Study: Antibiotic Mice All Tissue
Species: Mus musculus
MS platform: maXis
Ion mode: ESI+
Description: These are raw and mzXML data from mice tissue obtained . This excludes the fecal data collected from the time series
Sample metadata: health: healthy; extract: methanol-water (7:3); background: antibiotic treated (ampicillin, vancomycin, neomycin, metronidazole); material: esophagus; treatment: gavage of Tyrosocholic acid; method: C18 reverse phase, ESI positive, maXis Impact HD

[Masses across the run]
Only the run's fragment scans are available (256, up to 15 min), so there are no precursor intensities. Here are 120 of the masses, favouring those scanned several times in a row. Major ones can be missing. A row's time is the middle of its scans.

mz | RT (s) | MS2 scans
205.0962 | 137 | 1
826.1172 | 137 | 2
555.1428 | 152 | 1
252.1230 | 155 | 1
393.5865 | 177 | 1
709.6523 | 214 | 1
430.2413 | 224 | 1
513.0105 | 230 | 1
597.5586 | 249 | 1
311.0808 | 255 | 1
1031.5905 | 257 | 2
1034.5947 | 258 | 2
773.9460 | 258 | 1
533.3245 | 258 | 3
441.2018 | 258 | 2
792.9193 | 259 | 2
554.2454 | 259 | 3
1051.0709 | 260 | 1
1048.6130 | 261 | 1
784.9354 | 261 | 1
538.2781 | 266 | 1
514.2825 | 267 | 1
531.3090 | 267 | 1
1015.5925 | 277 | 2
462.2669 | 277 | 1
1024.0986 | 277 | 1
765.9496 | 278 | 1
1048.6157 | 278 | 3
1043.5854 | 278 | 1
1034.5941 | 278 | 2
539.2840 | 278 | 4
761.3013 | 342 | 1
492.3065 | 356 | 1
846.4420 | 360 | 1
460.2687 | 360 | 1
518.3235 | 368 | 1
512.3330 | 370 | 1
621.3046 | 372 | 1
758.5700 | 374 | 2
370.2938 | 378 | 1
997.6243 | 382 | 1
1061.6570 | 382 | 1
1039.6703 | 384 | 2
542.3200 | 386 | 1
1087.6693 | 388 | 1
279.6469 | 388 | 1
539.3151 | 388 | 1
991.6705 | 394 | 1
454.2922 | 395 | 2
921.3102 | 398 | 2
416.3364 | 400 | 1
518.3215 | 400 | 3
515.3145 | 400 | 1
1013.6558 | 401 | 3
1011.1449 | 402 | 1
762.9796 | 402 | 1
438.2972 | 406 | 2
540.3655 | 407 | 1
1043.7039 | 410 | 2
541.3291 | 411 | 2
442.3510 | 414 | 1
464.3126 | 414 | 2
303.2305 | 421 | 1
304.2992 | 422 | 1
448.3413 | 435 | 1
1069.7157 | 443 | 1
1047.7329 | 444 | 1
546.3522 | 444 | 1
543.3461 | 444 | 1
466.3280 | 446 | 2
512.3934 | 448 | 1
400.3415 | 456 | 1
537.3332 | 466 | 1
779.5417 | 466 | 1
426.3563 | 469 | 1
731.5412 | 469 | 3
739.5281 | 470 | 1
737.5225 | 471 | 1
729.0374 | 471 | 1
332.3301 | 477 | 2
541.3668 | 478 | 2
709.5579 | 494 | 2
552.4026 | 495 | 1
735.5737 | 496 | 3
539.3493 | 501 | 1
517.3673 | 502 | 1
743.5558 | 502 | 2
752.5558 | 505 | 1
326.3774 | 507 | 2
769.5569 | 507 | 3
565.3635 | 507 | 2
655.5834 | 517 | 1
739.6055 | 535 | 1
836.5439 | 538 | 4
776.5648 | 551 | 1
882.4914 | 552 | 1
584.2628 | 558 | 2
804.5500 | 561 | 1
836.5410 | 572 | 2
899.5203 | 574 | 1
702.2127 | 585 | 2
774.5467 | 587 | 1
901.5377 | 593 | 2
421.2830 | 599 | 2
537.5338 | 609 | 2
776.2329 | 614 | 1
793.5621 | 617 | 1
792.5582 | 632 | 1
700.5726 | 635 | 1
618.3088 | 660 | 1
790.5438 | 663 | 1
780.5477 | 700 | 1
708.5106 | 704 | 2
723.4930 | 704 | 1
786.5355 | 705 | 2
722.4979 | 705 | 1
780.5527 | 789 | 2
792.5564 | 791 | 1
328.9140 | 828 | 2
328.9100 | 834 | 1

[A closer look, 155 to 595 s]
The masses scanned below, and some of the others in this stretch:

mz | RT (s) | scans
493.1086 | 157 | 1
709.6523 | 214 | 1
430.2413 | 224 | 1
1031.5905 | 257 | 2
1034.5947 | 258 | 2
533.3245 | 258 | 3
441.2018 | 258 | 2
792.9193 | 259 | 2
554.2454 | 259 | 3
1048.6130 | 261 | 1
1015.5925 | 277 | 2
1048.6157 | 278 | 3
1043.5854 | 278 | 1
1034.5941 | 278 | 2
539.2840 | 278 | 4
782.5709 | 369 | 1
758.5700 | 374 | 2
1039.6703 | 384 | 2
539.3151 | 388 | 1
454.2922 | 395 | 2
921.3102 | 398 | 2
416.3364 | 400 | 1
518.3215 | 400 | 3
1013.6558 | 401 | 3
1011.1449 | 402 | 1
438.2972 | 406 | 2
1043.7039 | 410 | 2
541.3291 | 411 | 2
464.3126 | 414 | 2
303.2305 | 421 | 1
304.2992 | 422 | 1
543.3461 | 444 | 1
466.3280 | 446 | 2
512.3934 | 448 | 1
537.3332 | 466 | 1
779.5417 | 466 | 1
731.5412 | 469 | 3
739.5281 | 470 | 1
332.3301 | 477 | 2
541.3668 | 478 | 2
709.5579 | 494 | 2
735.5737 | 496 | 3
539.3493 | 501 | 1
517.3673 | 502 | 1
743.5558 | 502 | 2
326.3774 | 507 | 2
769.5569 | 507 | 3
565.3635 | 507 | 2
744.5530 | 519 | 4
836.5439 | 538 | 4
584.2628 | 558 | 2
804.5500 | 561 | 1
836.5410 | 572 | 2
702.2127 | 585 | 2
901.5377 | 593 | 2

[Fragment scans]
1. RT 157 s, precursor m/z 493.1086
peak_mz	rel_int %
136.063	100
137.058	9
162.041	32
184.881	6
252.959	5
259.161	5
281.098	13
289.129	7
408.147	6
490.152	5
[M+H]+ of C15H21N6O11P, probably N(6)-threonylcarbamoyladenine 5'-monophosphate, CC(O)C(NC(=O)Nc1ncnc2c1ncn2C1OC(COP(=O)(O)O)C(O)C1O)C(=O)O. Confidence 0.74.
Possible structures for C15H21N6O11P [M+H]+ (probability): 0.74 N(6)-threonylcarbamoyladenine 5'-monophosphate, CC(O)C(NC(=O)Nc1ncnc2c1ncn2C1OC(COP(=O)(O)O)C(O)C1O)C(=O)O | 0.26 something else

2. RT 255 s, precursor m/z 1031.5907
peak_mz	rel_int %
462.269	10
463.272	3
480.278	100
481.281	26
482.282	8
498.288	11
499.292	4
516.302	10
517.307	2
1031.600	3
Composition C52H91N2O14S2+; not identified further. Confidence 1.00. Class: Steroids and steroid derivatives.

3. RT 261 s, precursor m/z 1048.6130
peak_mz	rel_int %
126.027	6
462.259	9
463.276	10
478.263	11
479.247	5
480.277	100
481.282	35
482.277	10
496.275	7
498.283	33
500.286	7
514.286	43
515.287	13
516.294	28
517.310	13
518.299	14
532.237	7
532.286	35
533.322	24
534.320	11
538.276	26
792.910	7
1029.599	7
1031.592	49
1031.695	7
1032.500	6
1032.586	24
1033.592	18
Composition C52H94N3O14S2+; not identified further. This ion alone may not settle the call. Confidence 0.95.
Fragment ions: 1033.592 = C51H91N3O14S2+• | 1032.586 = C51H90N3O14S2+ (CH4 lost) | 1031.592 = C52H91N2O14S2+ (NH3 lost)

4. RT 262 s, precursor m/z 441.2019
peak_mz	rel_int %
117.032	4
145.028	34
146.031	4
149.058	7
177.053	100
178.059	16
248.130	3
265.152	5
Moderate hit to Diferuloyl putrescine, COc1cc(C=CC(=O)NCCCCNC(=O)C=Cc2ccc(O)c(OC)c2)ccc1O; C24H28N2O6 as [M+H]+. The formula is firmer than the structure.
Fragment ions: 177.053 = C10H9O3+ | 149.058 = C9H9O2+ | 145.028 = C9H5O2+ | 117.032 = C8H5O+

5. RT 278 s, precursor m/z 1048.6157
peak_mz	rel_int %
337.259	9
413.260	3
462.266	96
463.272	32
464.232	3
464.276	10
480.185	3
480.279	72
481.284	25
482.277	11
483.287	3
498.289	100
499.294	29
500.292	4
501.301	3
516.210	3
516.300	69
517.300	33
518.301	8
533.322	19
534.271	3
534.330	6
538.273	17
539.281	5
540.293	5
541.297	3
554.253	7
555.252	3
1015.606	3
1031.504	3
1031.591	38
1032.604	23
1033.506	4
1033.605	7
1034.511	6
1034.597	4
Composition C52H94N3O14S2+; not identified further. This ion alone may not settle the call. Confidence 0.94.
Fragment ions: 1034.597 = C51H92N3O14S2+ (CH2 lost) | 1031.591 = C52H91N2O14S2+ (NH3 lost) | 337.259 = C17H37O6+

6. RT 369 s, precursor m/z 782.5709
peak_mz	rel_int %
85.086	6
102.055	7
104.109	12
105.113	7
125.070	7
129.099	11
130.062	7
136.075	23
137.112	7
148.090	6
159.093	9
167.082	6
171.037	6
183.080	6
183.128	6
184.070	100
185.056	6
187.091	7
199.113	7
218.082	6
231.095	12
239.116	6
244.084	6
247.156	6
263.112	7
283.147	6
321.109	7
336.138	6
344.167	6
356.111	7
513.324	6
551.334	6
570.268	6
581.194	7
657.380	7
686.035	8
Tentative composition C44H81NO8P+.

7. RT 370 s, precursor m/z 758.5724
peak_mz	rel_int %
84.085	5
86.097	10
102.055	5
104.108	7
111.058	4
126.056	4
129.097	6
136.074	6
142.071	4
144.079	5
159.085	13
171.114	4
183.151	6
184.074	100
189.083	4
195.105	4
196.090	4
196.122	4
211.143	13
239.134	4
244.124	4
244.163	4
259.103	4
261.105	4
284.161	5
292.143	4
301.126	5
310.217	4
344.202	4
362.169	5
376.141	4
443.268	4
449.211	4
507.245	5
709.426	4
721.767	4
Level 3: PC 34:2 | C42H80NO8P | [M+H]+. Sum composition; the individual chains are not resolved.
Fragment ions: 362.169 = C16H29NO6P+ | 284.161 = C11H27NO5P+ | 144.079 = C10H10N+ | 104.108 = C5H14NO+ | 102.055 = C4H8NO2+ | 86.097 = C5H12N+

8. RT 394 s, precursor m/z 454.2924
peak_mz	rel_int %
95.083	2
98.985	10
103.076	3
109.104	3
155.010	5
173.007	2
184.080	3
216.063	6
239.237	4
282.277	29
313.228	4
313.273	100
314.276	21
Level 3: LPE 16:0 | C21H44NO7P | [M+H]+.
Fragment ions: 313.273 = C19H37O3+ (C2H8NO4P lost) | 282.277 = C18H36NO+ (C3H9O6P lost) | 216.063 = C5H15NO6P+ | 155.010 = C3H8O5P+

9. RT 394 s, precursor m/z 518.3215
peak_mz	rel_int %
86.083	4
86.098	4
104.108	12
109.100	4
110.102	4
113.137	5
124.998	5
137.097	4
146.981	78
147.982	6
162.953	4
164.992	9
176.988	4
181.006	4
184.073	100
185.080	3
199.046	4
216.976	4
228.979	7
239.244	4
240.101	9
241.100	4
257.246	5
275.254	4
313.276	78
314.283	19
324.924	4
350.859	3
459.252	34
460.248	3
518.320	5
Composition C24H50NNaO7P+; not identified further. Confidence 1.00. Class: Glycerophospholipids.
Fragment ions: 518.320 = C24H50NNaO7P+ (precursor) | 313.276 = C22H35N+• | 257.246 = C16H33O2+ | 164.992 = C2H7NaO5P+ | 146.981 = C2H5NaO4P+ | 109.100 = C8H13+

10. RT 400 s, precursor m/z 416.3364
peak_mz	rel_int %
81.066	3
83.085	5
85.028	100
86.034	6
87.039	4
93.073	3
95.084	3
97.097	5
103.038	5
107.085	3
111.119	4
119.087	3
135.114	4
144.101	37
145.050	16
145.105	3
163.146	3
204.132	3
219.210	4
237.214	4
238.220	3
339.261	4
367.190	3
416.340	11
Level 3: CAR 16:0;O | C23H45NO5 | [M+H]+. The places of the oxygens and of any double bond are not determined.
Fragment ions: 416.340 = C23H46NO5+ (precursor) | 219.210 = C16H27+ | 145.050 = C6H9O4+ | 144.101 = C7H14NO2+ | 103.038 = C4H7O3+ | 85.028 = C4H5O2+ | 83.085 = C6H11+

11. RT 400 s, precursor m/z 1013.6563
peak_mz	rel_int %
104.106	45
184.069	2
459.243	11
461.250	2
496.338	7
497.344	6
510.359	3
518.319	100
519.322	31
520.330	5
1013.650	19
Composition C48H100N2NaO14P2+; not identified further. Confidence 0.99. Class: Glycerophospholipids.
Fragment ions: 1013.650 = C48H100N2NaO14P2+ (precursor) | 104.106 = C5H14NO+

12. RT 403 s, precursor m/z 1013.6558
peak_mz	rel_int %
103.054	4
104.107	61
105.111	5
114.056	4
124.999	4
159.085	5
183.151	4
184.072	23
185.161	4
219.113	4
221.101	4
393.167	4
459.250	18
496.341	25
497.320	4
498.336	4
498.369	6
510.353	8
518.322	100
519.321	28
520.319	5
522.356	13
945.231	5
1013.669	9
Composition C48H100N2NaO14P2+; not identified further. Confidence 0.96. Class: Glycerophospholipids.
Fragment ions: 104.107 = C5H14NO+

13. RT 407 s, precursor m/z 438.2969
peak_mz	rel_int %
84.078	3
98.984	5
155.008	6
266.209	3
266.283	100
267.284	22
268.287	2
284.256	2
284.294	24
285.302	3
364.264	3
Likely formula C21H44NO6P ([M+H]+, ion C21H45NO6P+). Confidence 0.98. Class: Glycerophospholipids.
Fragment ions: 284.294 = C18H38NO+ (C3H7O5P lost) | 266.283 = C18H36N+ (C3H9O6P lost) | 98.984 = H4O4P+

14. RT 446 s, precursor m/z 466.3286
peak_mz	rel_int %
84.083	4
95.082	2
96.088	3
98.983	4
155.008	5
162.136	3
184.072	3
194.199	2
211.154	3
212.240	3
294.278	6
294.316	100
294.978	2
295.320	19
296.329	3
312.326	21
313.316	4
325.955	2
Likely formula C23H48NO6P ([M+H]+, ion C23H49NO6P+). Confidence 0.95. Class: Glycerophospholipids.
Fragment ions: 312.326 = C20H42NO+ (C3H7O5P lost) | 294.316 = C20H40N+ (C3H9O6P lost) | 294.278 = C19H36NO+ | 98.983 = H4O4P+
Possible structures for C23H48NO6P [M+H]+ (probability): 0.09 CCCCCCCCC=CCCCCCCCCNCCOP(=O)(O)OCC(O)CO (in silico) | 0.91 something else

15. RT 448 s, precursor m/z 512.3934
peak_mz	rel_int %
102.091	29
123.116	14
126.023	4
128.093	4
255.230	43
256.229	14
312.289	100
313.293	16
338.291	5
Likely formula C29H53NO6 ([M+H]+, ion C29H54NO6+). Confidence 0.75.
Fragment ions: 312.289 = C19H38NO2+ | 255.230 = C16H31O2+ | 123.116 = C9H15+ | 102.091 = C5H12NO+
Possible structures for C29H53NO6 [M+H]+ (probability): 0.17 CCCCCCCCCCCCCC(=O)OCCN1C(C)(C)CC(OC(=O)CCC(=O)O)CC1(C)C (in silico) | 0.83 something else

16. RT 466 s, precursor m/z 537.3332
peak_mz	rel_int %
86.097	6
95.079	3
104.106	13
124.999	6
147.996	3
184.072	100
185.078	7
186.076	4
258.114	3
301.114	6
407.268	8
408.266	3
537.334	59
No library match. No confident formula. By mass alone: 104.106 C5H14NO+, 86.097 C5H12N+.

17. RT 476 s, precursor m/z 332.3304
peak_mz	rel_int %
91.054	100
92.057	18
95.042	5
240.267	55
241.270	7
Benzyl-dimethyl-tetradecylammonium, CCCCCCCCCCCCCC[N+](C)(C)Cc1ccccc1 or a close isomer (C23H42N, [M]+). Confidence 0.95. Class: Benzene and substituted derivatives.
Fragment ions: 240.267 = C16H34N+ (C7H8 lost) | 91.054 = C7H7+
Possible structures for C23H42N [M]+ (probability): 0.48 Benzyl-dimethyl-tetradecylammonium, CCCCCCCCCCCCCC[N+](C)(C)Cc1ccccc1 | 0.52 something else

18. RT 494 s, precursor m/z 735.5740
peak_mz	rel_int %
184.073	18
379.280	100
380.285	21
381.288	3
Composition C42H80NaO8+; not identified further. Confidence 0.95. Class: Glycerolipids.

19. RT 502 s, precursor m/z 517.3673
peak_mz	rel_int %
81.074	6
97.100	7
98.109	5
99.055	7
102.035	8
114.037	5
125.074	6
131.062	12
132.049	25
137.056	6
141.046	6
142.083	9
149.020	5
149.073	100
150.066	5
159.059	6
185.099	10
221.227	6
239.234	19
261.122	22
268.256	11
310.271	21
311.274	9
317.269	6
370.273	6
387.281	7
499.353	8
Tentative composition C27H53N2O5S+. Confidence 0.56.
Fragment ions: 499.353 = C27H51N2O4S+ (H2O lost) | 370.273 = C24H36NO2+ | 317.269 = C18H37O4+ | 310.271 = C19H36NO2+ | 221.227 = C16H29+ | 185.099 = C10H17OS+ | 159.059 = C6H11N2OS+ | 149.073 = C5H13N2OS+ | 149.020 = C3H5N2O5+ | 141.046 = C6H9N2S+ | 137.056 = C3H9N2O4+ | 114.037 = C5H8NS+ | 99.055 = C4H7N2O+ | 97.100 = C7H13+

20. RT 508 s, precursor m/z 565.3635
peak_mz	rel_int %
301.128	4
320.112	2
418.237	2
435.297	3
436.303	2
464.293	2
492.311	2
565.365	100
Likely formula C29H54N2O5S ([M+Na]+, ion C29H54N2NaO5S+). This ion alone may not settle the call. Confidence 0.90.
Fragment ions: 565.365 = C29H54N2NaO5S+ (precursor) | 418.237 = C22H37NNaO3S+ (C7H17NO2 lost)

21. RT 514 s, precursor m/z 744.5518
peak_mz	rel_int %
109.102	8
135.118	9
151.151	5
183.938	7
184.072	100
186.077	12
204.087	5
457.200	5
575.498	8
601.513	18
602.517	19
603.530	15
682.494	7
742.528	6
Composition C41H79NO8P+; not identified further. Confidence 0.99. Class: Glycerophospholipids.
Fragment ions: 603.530 = C39H71O4+ (C2H8NO4P lost) | 601.513 = C39H69O4+ | 575.498 = C37H67O4+ (C4H12NO4P lost) | 204.087 = C8H14NO5+

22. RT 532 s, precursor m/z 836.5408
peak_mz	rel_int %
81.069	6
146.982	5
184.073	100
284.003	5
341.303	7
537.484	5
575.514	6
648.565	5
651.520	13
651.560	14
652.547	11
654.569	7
Likely formula C46H78NO10P ([M+H]+, ion C46H79NO10P+). Confidence 0.98.
Fragment ions: 652.547 = C39H74NO6+ (C7H5O4P lost) | 537.484 = C34H65O4+ | 341.303 = C21H41O3+ | 81.069 = C6H9+

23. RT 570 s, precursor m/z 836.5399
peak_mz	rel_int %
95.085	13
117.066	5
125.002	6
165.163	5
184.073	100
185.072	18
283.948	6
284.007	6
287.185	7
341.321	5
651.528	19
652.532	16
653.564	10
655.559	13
Likely formula C46H78NO10P ([M+H]+, ion C46H79NO10P+). Confidence 0.92. Class: Glycerophospholipids.
Fragment ions: 341.321 = C25H41+ | 287.185 = C15H27O5+ | 165.163 = C12H21+ | 95.085 = C7H11+

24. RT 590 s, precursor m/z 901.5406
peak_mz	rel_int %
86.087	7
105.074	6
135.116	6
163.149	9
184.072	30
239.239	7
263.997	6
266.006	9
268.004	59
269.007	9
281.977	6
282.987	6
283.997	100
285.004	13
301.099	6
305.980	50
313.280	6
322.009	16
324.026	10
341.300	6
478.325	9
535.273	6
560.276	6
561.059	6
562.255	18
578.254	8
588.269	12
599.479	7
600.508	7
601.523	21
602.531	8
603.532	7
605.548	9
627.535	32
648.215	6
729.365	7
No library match. No confident formula. By mass alone: 135.116 C10H15+.

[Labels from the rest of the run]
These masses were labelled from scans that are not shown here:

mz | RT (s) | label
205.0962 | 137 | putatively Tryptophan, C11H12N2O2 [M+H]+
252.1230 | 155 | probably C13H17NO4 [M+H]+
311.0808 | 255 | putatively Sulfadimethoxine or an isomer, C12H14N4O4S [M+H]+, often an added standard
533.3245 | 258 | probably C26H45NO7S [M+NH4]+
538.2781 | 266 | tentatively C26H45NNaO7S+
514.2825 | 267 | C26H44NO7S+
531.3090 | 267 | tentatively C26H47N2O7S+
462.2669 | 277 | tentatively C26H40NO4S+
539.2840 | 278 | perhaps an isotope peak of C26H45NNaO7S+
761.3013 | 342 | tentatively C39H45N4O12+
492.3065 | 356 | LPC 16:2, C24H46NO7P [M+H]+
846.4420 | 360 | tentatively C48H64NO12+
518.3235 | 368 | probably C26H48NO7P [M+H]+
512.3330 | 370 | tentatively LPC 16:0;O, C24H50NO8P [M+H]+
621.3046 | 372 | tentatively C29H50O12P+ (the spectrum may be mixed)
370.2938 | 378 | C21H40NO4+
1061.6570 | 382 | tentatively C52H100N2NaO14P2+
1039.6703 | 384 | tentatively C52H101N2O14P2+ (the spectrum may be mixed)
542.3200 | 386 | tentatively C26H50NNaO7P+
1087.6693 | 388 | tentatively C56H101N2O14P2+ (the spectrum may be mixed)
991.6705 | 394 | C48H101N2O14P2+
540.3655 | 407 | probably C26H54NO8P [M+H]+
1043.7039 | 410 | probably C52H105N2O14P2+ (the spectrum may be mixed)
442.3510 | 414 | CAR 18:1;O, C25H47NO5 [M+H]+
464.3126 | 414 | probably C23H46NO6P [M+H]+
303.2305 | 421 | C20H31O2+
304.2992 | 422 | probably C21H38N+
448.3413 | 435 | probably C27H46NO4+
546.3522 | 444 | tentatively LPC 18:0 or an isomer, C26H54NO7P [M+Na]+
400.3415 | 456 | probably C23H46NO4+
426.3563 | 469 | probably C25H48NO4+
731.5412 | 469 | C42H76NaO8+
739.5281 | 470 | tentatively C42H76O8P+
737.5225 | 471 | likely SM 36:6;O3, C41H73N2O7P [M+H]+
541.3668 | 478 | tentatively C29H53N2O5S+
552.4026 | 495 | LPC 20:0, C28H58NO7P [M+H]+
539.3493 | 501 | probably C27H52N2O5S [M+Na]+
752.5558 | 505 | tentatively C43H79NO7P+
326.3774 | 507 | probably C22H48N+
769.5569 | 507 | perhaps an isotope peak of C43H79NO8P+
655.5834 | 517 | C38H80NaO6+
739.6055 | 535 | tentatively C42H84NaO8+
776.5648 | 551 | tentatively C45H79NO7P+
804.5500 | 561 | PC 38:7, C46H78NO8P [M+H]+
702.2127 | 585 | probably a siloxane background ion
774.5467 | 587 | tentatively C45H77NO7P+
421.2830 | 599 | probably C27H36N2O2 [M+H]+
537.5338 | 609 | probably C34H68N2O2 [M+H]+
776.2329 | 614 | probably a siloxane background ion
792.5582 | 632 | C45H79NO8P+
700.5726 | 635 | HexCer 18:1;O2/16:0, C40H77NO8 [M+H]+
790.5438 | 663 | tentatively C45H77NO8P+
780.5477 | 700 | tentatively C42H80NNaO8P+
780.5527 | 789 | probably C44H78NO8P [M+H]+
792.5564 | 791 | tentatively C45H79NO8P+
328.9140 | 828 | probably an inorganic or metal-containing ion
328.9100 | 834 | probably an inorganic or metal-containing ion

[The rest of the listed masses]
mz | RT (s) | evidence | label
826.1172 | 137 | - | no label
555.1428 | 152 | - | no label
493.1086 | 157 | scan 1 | likely N(6)-threonylcarbamoyladenine 5'-monophosphate, C15H21N6O11P [M+H]+
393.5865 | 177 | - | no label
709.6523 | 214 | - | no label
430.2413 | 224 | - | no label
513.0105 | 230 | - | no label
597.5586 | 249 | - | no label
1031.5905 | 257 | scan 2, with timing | probably [2M+H]+ of the molecule that gives 533.3245 (C26H45NO7S)
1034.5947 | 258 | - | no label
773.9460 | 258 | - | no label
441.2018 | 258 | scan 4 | tentatively Diferuloyl putrescine or an isomer, C24H28N2O6 [M+H]+
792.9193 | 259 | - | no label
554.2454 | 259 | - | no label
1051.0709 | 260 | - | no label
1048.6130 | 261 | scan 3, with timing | probably [2M+NH4]+ of the molecule that gives 533.3245 (C26H45NO7S)
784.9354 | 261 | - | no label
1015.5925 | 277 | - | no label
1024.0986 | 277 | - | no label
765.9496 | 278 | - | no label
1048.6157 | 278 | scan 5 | probably C52H94N3O14S2+
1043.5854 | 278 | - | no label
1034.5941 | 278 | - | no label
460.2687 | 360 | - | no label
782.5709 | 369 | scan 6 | tentatively C44H81NO8P+
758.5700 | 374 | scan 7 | PC 34:2, C42H80NO8P [M+H]+
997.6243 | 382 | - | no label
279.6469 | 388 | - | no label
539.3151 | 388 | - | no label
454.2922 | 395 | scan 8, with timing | LPE 16:0, C21H44NO7P [M+H]+, though it may just be [M+K]+ of the molecule that gives 416.3364 (CAR 16:0;O)
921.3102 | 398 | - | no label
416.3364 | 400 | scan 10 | CAR 16:0;O, C23H45NO5 [M+H]+
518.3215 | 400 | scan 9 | C24H50NNaO7P+
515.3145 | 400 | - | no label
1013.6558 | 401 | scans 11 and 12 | C48H100N2NaO14P2+
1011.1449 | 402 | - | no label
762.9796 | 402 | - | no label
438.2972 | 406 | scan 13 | probably C21H44NO6P [M+H]+
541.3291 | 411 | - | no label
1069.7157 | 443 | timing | probably [2M+Na]+ of the molecule that gives 546.3522 (tentatively LPC 18:0 or an isomer)
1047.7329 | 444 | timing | probably [2M+H]+ of the molecule that gives 546.3522 (tentatively LPC 18:0 or an isomer)
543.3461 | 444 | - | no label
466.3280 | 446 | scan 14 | probably C23H48NO6P [M+H]+
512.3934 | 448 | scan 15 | probably C29H53NO6 [M+H]+
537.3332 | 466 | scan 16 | no label
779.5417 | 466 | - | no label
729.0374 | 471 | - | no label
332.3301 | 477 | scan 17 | Benzyl-dimethyl-tetradecylammonium or an isomer, C23H42N [M]+, usually a lab contaminant
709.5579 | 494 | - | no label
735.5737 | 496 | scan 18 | C42H80NaO8+
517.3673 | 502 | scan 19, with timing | probably [M+H]+ of the molecule that gives 539.3493 (C27H52N2O5S)
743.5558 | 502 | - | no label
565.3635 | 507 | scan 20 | probably C29H54N2O5S [M+Na]+
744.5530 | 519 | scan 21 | C41H79NO8P+
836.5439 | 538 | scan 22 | probably C46H78NO10P [M+H]+
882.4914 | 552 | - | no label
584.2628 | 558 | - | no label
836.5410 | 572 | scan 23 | probably C46H78NO10P [M+H]+
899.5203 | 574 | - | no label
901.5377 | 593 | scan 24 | no label
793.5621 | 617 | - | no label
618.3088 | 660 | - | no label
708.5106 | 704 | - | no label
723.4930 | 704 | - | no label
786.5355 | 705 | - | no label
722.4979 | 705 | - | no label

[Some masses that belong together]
- At 258 s, 3 masses probably come from one molecule, C26H45NO7S: 533.3245 [M+NH4]+, 1031.5905 [2M+H]+ and 1048.6130 [2M+NH4]+.
- At 444 s, 3 masses probably come from one molecule, tentatively LPC 18:0 or an isomer (C26H54NO7P): 546.3522 [M+Na]+, 1047.7329 [2M+H]+ and 1069.7157 [2M+Na]+.
- At 501 s, 2 masses probably come from one molecule, C27H52N2O5S: 539.3493 [M+Na]+ and 517.3673 [M+H]+.